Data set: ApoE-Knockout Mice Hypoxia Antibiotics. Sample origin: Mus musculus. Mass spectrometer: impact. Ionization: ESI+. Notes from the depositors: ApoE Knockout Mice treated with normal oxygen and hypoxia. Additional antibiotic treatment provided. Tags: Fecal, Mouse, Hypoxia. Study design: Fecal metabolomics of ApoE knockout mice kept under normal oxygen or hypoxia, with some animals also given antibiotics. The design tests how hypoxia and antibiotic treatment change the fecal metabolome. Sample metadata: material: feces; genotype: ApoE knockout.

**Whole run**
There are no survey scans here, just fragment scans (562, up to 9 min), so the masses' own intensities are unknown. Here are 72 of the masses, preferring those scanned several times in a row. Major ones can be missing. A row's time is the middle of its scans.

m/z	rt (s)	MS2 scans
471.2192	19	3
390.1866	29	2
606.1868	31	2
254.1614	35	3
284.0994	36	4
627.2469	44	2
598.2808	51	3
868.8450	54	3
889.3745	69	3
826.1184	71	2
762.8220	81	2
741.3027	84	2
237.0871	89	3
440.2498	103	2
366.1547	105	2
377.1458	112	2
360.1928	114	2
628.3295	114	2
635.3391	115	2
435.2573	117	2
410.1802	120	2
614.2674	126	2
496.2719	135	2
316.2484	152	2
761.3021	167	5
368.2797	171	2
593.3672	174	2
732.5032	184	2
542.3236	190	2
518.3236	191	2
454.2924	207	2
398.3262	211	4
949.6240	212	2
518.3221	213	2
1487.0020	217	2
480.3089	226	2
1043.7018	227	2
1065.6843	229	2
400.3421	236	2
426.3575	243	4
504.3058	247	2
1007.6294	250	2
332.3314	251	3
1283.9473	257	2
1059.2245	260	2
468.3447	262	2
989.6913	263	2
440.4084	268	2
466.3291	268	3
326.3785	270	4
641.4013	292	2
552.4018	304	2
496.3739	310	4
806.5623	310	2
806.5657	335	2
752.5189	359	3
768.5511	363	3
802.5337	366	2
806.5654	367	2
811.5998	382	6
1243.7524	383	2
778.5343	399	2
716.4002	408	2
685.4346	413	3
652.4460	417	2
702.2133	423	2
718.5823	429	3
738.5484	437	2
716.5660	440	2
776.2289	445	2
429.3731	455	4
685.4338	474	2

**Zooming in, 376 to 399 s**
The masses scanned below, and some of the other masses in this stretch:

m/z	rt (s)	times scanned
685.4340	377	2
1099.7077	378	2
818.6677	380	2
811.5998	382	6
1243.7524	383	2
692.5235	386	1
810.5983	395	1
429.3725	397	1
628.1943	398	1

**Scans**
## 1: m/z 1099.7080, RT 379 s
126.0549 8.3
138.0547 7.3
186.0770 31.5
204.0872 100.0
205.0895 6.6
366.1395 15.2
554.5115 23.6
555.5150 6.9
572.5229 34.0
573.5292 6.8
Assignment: Tentative composition C54H103N2O20+.
Peaks: 126.0549 = C6H8NO2+; 138.0547 = C7H8NO2+; 186.0770 = C8H12NO4+; 204.0872 = C8H14NO5+; 366.1395 = C14H24NO10+

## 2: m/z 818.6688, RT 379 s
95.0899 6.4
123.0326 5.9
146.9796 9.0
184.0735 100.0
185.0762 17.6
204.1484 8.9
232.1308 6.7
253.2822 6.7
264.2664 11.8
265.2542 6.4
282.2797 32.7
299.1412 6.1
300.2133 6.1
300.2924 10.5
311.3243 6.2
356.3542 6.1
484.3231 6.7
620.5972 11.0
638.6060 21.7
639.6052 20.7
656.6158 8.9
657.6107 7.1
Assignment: Precursor loses C6H12O6 to 638.6060. Formula: undetermined. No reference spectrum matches.

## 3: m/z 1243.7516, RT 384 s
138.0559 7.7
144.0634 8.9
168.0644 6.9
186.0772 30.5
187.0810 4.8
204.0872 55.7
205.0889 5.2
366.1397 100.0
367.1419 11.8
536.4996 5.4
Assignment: Tentatively iGb4Cer t18:0/16:1, CCCCCCC=CCCCCCCCC(=O)NC(COC1OC(CO)C(OC2OC(CO)C(O)C(OC3OC(CO)C(O)C(OC4OC(CO)C(O)C(O)C4NC(C)=O)C3O)C2O)C(O)C1O)C(O)C(O)CCCCCCCCCCCCCC or a related isomer (C60H110N2O24, [M+H]+). Likely class: Sphingolipids. This scan alone may not settle the call.
Peaks: 138.0559 = C7H8NO2+; 168.0644 = C8H10NO3+; 186.0772 = C8H12NO4+; 204.0872 = C8H14NO5+; 366.1397 = C14H24NO10+

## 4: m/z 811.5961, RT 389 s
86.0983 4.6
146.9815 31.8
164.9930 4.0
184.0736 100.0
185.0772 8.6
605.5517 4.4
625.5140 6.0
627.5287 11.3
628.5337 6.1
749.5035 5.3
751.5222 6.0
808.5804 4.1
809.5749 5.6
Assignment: Tentative composition C45H84N2O8P+. This scan alone may not settle the call.
Peaks: 184.0736 = C5H15NO4P+; 751.5222 = C43H76O8P+

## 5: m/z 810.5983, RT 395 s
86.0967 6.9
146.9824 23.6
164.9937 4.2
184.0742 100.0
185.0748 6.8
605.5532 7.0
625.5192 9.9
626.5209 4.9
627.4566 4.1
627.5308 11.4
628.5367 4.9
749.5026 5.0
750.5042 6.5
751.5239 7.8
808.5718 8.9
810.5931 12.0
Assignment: Probably PC 38:4, C46H84NO8P, as [M+H]+.
Peaks: 86.0967 = C5H12N+; 164.9937 = C4H6O5P+; 184.0742 = C5H15NO4P+; 605.5532 = C39H73O4+; 751.5239 = C43H76O8P+; 810.5931 = C46H85NO8P+ precursor

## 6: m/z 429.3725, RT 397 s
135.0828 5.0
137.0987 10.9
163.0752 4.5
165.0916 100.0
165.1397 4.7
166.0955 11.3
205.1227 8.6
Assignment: Composition C29H49O2+; not identified further. This scan alone may not settle the call.
Peaks: 163.0752 = C10H11O2+; 165.0916 = C10H13O2+; 205.1227 = C13H17O2+

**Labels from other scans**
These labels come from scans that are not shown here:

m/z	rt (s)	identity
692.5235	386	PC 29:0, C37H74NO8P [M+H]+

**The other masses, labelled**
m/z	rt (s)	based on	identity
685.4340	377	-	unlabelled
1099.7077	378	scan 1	tentatively C54H103N2O20+
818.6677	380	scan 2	unlabelled
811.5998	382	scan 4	tentatively C45H84N2O8P+
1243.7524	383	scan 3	tentatively iGb4Cer t18:0/16:1 or an isomer, C60H110N2O24 [M+H]+
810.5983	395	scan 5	likely PC 38:4, C46H84NO8P [M+H]+
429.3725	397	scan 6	probably C29H49O2+
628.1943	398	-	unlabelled